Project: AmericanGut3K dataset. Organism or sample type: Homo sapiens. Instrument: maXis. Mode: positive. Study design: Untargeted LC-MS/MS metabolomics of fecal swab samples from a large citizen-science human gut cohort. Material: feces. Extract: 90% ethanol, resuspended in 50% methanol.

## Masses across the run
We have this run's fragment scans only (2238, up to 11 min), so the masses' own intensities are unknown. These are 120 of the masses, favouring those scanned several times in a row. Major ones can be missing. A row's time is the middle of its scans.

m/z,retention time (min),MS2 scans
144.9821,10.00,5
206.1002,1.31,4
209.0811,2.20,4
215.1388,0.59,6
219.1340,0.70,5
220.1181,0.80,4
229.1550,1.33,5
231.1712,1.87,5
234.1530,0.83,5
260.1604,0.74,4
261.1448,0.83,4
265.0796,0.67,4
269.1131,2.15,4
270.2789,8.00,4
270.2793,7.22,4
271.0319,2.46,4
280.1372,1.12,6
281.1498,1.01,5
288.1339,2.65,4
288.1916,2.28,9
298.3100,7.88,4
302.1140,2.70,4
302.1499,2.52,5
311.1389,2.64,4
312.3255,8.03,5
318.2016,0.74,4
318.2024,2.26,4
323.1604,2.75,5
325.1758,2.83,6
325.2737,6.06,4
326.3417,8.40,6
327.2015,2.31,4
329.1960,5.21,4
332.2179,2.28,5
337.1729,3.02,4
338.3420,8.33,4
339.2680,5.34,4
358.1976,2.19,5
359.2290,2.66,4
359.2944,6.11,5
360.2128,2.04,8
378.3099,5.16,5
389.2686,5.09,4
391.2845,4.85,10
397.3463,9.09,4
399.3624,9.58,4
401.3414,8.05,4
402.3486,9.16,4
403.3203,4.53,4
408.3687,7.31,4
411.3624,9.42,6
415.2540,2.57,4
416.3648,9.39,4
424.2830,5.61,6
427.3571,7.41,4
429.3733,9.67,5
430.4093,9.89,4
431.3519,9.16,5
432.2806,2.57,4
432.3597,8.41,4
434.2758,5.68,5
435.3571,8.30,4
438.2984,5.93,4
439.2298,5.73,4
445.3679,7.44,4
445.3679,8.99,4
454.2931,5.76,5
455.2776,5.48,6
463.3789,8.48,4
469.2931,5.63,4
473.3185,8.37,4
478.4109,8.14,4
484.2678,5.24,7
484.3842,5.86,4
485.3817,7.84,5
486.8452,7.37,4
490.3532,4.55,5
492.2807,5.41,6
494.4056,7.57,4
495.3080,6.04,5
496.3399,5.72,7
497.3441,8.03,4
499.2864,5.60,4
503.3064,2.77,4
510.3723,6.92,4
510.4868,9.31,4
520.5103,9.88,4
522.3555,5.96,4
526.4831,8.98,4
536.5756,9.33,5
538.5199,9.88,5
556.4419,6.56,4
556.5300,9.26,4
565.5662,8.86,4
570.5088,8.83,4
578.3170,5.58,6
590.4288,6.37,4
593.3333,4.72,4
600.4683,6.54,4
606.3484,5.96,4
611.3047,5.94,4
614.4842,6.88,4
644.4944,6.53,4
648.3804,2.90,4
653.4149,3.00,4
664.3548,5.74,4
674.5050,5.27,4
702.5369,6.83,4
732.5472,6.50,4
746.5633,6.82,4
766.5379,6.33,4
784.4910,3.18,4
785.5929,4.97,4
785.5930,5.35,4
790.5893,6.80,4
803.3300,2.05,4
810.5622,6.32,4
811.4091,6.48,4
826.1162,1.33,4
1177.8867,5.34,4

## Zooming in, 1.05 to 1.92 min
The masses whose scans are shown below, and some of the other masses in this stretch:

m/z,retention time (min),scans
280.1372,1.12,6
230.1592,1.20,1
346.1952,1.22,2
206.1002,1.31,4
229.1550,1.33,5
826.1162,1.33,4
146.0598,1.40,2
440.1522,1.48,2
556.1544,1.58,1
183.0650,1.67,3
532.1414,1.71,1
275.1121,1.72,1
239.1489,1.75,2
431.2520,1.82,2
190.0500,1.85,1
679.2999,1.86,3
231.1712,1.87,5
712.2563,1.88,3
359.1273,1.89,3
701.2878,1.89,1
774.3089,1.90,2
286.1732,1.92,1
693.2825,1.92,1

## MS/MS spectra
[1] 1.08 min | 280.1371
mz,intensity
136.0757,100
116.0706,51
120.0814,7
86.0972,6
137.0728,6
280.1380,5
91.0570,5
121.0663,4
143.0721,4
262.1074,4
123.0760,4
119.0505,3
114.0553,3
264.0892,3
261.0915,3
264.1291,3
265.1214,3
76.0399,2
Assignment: By mass alone: 136.0757 C8H10NO+, 116.0706 C5H10NO2+. Formula candidates: C15H22NO2S+, score 0.18. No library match.

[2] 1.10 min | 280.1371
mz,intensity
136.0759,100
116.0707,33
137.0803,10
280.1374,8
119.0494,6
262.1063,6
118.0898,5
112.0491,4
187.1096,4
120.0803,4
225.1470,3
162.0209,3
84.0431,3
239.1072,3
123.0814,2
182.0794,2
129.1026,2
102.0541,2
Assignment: By mass alone: 136.0759 C8H10NO+, 116.0707 C5H10NO2+. Formula candidates: C15H22NO2S+, score 0.23. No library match.

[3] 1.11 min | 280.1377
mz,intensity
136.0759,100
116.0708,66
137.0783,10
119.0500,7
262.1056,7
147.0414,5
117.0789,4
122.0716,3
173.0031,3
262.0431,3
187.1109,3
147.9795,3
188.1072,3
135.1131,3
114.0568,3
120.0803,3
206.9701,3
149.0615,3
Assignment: Tentative composition C11H22NO7+. A better scan would help confirm this. Confidence 0.53.
Peaks: 116.0708 C5H10NO2+; 119.0500 C8H7O+; 136.0759 C8H10NO+

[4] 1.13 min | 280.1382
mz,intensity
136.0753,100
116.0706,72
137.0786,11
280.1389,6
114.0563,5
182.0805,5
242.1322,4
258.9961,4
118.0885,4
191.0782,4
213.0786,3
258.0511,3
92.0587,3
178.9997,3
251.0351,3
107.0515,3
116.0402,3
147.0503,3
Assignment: Tentative composition C11H22NO7+. A better scan would help confirm this. Confidence 0.70.
Peaks: 116.0706 C5H10NO2+; 136.0753 C8H10NO+; 182.0805 C9H12NO3+; 280.1389 C11H22NO7+ precursor

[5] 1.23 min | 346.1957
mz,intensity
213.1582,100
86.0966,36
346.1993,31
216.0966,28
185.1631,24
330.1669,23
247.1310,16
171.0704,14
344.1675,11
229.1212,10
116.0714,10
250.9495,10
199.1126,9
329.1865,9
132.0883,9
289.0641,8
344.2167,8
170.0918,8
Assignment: By mass alone: 170.0918 C7H12N3O2+, 86.0966 C5H12N+. No formula scored well. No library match.

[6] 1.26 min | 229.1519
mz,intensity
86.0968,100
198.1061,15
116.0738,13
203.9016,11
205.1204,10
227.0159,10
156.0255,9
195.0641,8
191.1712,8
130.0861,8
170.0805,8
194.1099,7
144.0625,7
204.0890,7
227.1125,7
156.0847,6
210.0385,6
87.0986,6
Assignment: By mass alone: 86.0968 C5H12N+. No formula scored well. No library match.

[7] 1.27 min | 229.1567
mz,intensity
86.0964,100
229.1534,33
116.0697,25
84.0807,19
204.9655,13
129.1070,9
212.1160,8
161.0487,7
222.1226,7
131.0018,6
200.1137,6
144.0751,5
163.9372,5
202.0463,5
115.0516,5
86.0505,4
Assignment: No formula scored well. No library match.

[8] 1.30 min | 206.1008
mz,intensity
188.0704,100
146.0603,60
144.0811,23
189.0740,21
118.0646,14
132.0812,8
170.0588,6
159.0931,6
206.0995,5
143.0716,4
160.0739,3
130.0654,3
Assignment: By mass alone: 144.0811 C10H10N+, 132.0812 C9H10N+, 118.0646 C8H8N+. No formula scored well. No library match.

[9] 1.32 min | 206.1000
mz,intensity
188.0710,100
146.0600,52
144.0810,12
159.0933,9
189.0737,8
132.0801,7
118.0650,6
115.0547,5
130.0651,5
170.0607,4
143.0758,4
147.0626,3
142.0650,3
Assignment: By mass alone: 144.0810 C10H10N+, 132.0801 C9H10N+, 118.0650 C8H8N+, 115.0547 C9H7+. No formula scored well. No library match.

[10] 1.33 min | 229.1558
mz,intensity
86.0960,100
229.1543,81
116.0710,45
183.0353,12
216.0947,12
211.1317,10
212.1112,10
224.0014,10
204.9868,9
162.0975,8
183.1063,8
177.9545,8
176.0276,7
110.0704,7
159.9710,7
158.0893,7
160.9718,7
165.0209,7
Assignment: Ion C11H21N2O3+, likely [M+H]+ of C11H20N2O3; structure open. Confidence 0.88. Likely class: Carboxylic acids and derivatives. A better scan would help confirm this.
Structure candidates for C11H20N2O3 [M+H]+, most likely first: H-Ile-Pro-OH, CCC(C)C(N)C(=O)N1CCCC1C(=O)O: 0.15; Leucylproline, CC(C)CC(N)C(=O)N1CCCC1C(=O)O: 0.13; other: 0.72
Peaks: 86.0960 C5H12N+; 116.0710 C5H10NO2+; 229.1543 C11H21N2O3+ precursor

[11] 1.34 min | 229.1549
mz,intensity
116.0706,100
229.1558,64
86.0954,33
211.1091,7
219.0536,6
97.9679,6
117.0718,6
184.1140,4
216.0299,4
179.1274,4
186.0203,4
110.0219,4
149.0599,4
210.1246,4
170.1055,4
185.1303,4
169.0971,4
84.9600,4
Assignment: Tentatively H-Ile-Pro-OH, CCC(C)C(N)C(=O)N1CCCC1C(=O)O or a related isomer (C11H20N2O3, [M+H]+). Confidence 0.58.
Structure candidates for C11H20N2O3 [M+H]+, most likely first: H-Ile-Pro-OH, CCC(C)C(N)C(=O)N1CCCC1C(=O)O: 0.22; Leucylproline, CC(C)CC(N)C(=O)N1CCCC1C(=O)O: 0.03; other: 0.75
Peaks: 86.0954 C5H12N+; 116.0706 C5H10NO2+; 229.1558 C11H21N2O3+ precursor

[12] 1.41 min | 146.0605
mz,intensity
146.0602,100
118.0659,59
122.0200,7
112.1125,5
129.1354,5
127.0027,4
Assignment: Tentative composition C9H8NO+. A better scan would help confirm this. Confidence 0.86.
Peaks: 118.0659 C8H8N+ (loss of CO); 146.0602 C9H8NO+ precursor

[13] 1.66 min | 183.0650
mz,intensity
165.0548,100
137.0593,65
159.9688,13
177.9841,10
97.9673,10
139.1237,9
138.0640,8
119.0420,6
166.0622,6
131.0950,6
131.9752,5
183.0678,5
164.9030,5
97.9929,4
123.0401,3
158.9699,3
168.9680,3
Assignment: Ion C9H11O4+, likely [M+H]+ of C9H10O4; structure open. A better scan would help confirm this. Confidence 0.93.
Peaks: 137.0593 C8H9O2+ (loss of CH2O2); 165.0548 C9H9O3+ (loss of H2O)

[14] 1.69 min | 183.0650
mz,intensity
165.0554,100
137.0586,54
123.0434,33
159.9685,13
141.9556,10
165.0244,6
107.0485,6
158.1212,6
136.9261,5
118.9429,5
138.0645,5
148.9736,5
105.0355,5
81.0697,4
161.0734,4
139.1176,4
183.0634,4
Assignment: Ion C9H11O4+, likely [M+H]+ of C9H10O4; structure open. A better scan would help confirm this. Confidence 0.93.
Peaks: 81.0697 C6H9+; 107.0485 C7H7O+ (loss of C2H4O3); 123.0434 C7H7O2+ (loss of C2H4O2); 165.0554 C9H9O3+ (loss of H2O); 183.0634 C9H11O4+ precursor

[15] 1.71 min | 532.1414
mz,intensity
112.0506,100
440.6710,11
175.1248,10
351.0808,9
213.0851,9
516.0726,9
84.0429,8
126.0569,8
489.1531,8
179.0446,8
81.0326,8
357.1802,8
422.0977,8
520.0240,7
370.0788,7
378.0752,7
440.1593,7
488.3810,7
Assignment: By mass alone: 112.0506 C4H6N3O+. Formula candidates: C17H28N5NaO11P+, score 0.08. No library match.

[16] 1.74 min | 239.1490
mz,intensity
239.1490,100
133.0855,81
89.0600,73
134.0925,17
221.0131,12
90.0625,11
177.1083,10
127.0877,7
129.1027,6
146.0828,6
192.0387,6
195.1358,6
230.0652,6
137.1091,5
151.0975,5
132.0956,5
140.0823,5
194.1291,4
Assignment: Ion C10H23O6+, likely [M+H]+ of C10H22O6; structure open. Confidence 0.94.
Structure candidates for C10H22O6 [M+H]+, most likely first: pentaethylene glycol, OCCOCCOCCOCCOCCO: 0.42; other: 0.58
Peaks: 89.0600 C4H9O2+; 239.1490 C10H23O6+ precursor

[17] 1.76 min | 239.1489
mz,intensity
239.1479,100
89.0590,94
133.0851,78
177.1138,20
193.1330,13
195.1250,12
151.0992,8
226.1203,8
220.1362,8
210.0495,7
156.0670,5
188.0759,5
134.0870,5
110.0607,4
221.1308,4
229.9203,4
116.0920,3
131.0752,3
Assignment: Likely pentaethylene glycol, OCCOCCOCCOCCOCCO (C10H22O6, [M+H]+). Confidence 0.86. Likely class: Organooxygen compounds. A better scan would help confirm this.
Structure candidates for C10H22O6 [M+H]+, most likely first: pentaethylene glycol, OCCOCCOCCOCCOCCO: 0.86; other: 0.14
Peaks: 89.0590 C4H9O2+; 239.1479 C10H23O6+ precursor

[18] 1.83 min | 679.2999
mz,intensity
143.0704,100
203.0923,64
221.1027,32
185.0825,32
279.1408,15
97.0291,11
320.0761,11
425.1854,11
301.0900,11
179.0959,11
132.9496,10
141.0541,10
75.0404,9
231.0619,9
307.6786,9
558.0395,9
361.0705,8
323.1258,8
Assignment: Tentative composition C27H51O19+. A better scan would help confirm this.

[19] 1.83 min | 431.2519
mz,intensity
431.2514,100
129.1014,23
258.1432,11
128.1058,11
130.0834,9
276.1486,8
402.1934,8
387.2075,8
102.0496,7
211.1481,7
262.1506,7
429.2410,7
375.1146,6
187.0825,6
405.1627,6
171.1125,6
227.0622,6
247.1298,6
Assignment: By mass alone: 171.1125 C8H15N2O2+. No formula scored well. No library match.

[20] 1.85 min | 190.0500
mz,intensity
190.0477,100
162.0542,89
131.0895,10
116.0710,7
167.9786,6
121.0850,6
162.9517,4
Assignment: Losses from the precursor: CO to 162.0542. Formula candidates: C10H8NO3+, score 0.70. If right, neutral C10H7NO3, [M+H]+. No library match.

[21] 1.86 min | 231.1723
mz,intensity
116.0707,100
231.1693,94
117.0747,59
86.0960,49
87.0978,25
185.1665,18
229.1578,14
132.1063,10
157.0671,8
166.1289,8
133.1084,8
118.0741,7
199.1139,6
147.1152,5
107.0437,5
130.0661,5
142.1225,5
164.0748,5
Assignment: Losses from the precursor: CH2O2 to 185.1665. By mass alone: 116.0707 C5H10NO2+. No formula scored well. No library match.

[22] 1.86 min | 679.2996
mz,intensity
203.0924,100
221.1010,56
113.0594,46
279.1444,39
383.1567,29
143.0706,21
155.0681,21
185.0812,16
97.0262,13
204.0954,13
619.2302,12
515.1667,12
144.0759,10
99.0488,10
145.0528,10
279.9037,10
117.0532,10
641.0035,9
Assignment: Tentative composition C27H51O19+. A better scan would help confirm this.

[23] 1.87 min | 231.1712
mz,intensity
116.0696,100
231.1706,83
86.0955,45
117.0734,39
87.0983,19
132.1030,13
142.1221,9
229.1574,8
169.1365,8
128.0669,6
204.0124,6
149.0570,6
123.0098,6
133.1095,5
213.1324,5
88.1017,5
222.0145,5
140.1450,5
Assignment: Ion C11H23N2O3+, likely [M+H]+ of C11H22N2O3; structure open. Confidence 0.85. Likely class: Carboxylic acids and derivatives. A better scan would help confirm this.
Peaks: 86.0955 C5H12N+; 116.0696 C5H10NO2+; 142.1221 C8H16NO+ (loss of C3H7NO2); 231.1706 C11H23N2O3+ precursor

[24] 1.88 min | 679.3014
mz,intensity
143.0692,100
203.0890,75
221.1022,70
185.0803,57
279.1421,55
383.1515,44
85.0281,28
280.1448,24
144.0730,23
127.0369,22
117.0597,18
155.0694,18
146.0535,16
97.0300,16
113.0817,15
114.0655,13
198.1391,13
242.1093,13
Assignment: By mass alone: 114.0655 C4H8N3O+, 113.0817 C4H9N4+, 85.0281 C4H5O2+. No formula scored well. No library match.

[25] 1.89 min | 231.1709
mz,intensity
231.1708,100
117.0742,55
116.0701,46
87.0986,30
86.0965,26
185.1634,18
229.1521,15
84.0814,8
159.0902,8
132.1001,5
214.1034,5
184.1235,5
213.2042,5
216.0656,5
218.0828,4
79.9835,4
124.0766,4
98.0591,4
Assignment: Tentative composition C11H23N2O3+.

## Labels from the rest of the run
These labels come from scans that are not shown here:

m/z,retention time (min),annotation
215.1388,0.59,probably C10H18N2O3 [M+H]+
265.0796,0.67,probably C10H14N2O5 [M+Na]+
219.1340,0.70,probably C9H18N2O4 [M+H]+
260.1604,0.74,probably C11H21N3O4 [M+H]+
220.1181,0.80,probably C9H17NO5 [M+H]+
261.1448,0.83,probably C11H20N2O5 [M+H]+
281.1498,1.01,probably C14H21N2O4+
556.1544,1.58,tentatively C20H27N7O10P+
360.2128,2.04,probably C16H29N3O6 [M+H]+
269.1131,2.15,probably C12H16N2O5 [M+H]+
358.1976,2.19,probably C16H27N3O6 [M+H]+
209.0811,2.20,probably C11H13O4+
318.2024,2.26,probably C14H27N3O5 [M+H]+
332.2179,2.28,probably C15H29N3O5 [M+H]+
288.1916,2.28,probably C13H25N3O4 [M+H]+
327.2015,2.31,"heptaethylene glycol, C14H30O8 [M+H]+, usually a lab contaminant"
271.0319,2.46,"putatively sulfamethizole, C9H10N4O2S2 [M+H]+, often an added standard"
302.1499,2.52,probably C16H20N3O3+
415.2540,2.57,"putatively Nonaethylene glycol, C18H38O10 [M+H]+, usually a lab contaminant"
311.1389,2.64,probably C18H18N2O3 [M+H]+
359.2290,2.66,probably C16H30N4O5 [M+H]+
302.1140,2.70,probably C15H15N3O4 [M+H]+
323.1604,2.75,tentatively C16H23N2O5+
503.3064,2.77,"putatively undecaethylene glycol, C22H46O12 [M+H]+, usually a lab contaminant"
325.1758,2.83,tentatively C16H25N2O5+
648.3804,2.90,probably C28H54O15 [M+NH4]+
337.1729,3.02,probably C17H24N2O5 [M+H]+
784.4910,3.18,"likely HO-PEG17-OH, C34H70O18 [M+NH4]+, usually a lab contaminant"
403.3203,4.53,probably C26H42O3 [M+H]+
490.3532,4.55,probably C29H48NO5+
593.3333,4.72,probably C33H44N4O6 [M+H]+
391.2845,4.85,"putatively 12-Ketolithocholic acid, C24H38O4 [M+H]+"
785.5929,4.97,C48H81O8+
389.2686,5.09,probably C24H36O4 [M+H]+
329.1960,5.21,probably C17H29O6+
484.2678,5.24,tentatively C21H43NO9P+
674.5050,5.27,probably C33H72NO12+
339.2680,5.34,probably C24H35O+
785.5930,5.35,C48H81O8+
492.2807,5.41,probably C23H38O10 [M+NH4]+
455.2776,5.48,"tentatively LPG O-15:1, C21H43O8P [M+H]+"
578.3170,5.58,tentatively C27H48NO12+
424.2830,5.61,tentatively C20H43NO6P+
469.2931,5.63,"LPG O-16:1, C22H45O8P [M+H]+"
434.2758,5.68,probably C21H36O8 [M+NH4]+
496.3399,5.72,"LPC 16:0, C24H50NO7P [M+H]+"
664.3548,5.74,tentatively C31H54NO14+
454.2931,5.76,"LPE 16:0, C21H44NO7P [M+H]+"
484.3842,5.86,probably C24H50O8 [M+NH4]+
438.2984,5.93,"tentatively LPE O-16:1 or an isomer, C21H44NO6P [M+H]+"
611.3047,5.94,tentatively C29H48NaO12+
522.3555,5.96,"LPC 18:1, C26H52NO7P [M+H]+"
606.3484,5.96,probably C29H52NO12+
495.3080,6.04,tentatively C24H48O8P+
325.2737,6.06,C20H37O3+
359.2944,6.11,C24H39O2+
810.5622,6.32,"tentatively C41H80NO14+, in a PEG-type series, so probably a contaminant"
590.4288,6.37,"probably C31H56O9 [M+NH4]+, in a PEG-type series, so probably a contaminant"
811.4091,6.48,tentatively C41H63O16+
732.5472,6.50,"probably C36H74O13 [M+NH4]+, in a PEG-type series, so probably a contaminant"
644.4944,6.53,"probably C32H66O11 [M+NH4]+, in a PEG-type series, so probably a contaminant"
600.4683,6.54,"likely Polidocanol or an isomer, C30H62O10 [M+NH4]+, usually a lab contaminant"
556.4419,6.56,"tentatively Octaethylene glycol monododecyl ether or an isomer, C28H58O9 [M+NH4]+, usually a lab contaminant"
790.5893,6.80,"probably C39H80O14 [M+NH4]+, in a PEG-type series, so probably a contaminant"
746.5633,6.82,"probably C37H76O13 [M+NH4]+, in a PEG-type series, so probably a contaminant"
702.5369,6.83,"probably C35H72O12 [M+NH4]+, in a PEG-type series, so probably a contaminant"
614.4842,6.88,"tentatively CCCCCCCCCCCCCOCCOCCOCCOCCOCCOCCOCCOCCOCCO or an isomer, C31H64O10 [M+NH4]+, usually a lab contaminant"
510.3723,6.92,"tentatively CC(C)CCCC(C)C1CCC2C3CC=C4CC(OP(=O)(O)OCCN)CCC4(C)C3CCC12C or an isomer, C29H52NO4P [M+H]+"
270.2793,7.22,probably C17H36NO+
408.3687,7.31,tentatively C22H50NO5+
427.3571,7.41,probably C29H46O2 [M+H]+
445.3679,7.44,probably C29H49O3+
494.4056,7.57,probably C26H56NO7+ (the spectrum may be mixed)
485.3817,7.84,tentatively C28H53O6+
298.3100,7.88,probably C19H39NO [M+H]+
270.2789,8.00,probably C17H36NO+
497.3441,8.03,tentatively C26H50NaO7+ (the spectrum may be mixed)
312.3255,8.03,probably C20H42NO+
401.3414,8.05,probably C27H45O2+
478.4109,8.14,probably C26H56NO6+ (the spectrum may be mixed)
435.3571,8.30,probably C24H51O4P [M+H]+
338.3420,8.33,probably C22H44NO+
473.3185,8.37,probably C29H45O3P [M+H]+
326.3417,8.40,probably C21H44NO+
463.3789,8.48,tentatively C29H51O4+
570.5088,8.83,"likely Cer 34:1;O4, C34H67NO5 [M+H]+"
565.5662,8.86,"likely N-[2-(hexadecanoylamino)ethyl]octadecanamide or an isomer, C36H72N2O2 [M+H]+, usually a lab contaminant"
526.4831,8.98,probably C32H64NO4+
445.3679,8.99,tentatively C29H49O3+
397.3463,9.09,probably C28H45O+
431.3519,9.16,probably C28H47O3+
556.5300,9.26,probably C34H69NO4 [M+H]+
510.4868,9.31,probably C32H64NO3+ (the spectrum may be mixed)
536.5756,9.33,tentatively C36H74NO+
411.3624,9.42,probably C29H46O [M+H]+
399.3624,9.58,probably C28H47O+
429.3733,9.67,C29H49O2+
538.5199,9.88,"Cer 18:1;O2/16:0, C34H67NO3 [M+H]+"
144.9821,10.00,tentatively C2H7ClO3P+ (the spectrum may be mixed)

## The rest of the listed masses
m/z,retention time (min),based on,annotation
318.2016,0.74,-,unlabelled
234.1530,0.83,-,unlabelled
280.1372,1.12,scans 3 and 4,tentatively C11H22NO7+
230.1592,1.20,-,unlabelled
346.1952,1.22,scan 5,unlabelled
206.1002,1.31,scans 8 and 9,unlabelled
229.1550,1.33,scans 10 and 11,"tentatively H-Ile-Pro-OH or an isomer, C11H20N2O3 [M+H]+"
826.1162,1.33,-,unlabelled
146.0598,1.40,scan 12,tentatively C9H8NO+
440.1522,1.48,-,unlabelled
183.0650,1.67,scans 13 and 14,probably C9H10O4 [M+H]+
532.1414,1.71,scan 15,unlabelled
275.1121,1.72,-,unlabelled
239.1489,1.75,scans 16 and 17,"likely pentaethylene glycol, C10H22O6 [M+H]+, usually a lab contaminant"
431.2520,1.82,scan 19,unlabelled
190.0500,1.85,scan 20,unlabelled
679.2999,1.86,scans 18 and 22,tentatively C27H51O19+
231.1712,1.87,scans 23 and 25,probably C11H22N2O3 [M+H]+
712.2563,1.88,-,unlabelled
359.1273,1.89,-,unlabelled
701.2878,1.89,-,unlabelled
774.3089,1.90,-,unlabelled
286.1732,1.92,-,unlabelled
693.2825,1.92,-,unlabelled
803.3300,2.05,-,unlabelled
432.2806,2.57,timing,"probably [M+NH4]+ of the molecule that gives 415.2540 (putatively Nonaethylene glycol), usually a lab contaminant"
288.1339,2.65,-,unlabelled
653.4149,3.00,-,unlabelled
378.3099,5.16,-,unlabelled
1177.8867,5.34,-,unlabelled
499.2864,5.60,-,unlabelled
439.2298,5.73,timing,probably [M+Na]+ of the molecule that gives 434.2758 (C21H36O8)
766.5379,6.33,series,"likely a PEG-type polymer or detergent, one of a series 44.026 Da apart in neutral mass"
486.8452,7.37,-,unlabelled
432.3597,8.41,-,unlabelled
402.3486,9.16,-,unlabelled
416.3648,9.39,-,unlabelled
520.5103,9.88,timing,probably [M+H-H2O]+ of the molecule that gives 538.5199 (Cer 18:1;O2/16:0)
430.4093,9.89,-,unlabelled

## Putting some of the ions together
- At 2.57 min, 2 masses probably come from one molecule, putatively Nonaethylene glycol (C18H38O10), usually a lab contaminant: 415.2540 [M+H]+ and 432.2806 [M+NH4]+.
- At 5.68 min, 2 masses probably come from one molecule, C21H36O8: 434.2758 [M+NH4]+ and 439.2298 [M+Na]+.
- At 9.88 min, 2 masses probably come from one molecule, Cer 18:1;O2/16:0 (C34H67NO3): 538.5199 [M+H]+ and 520.5103 [M+H-H2O]+.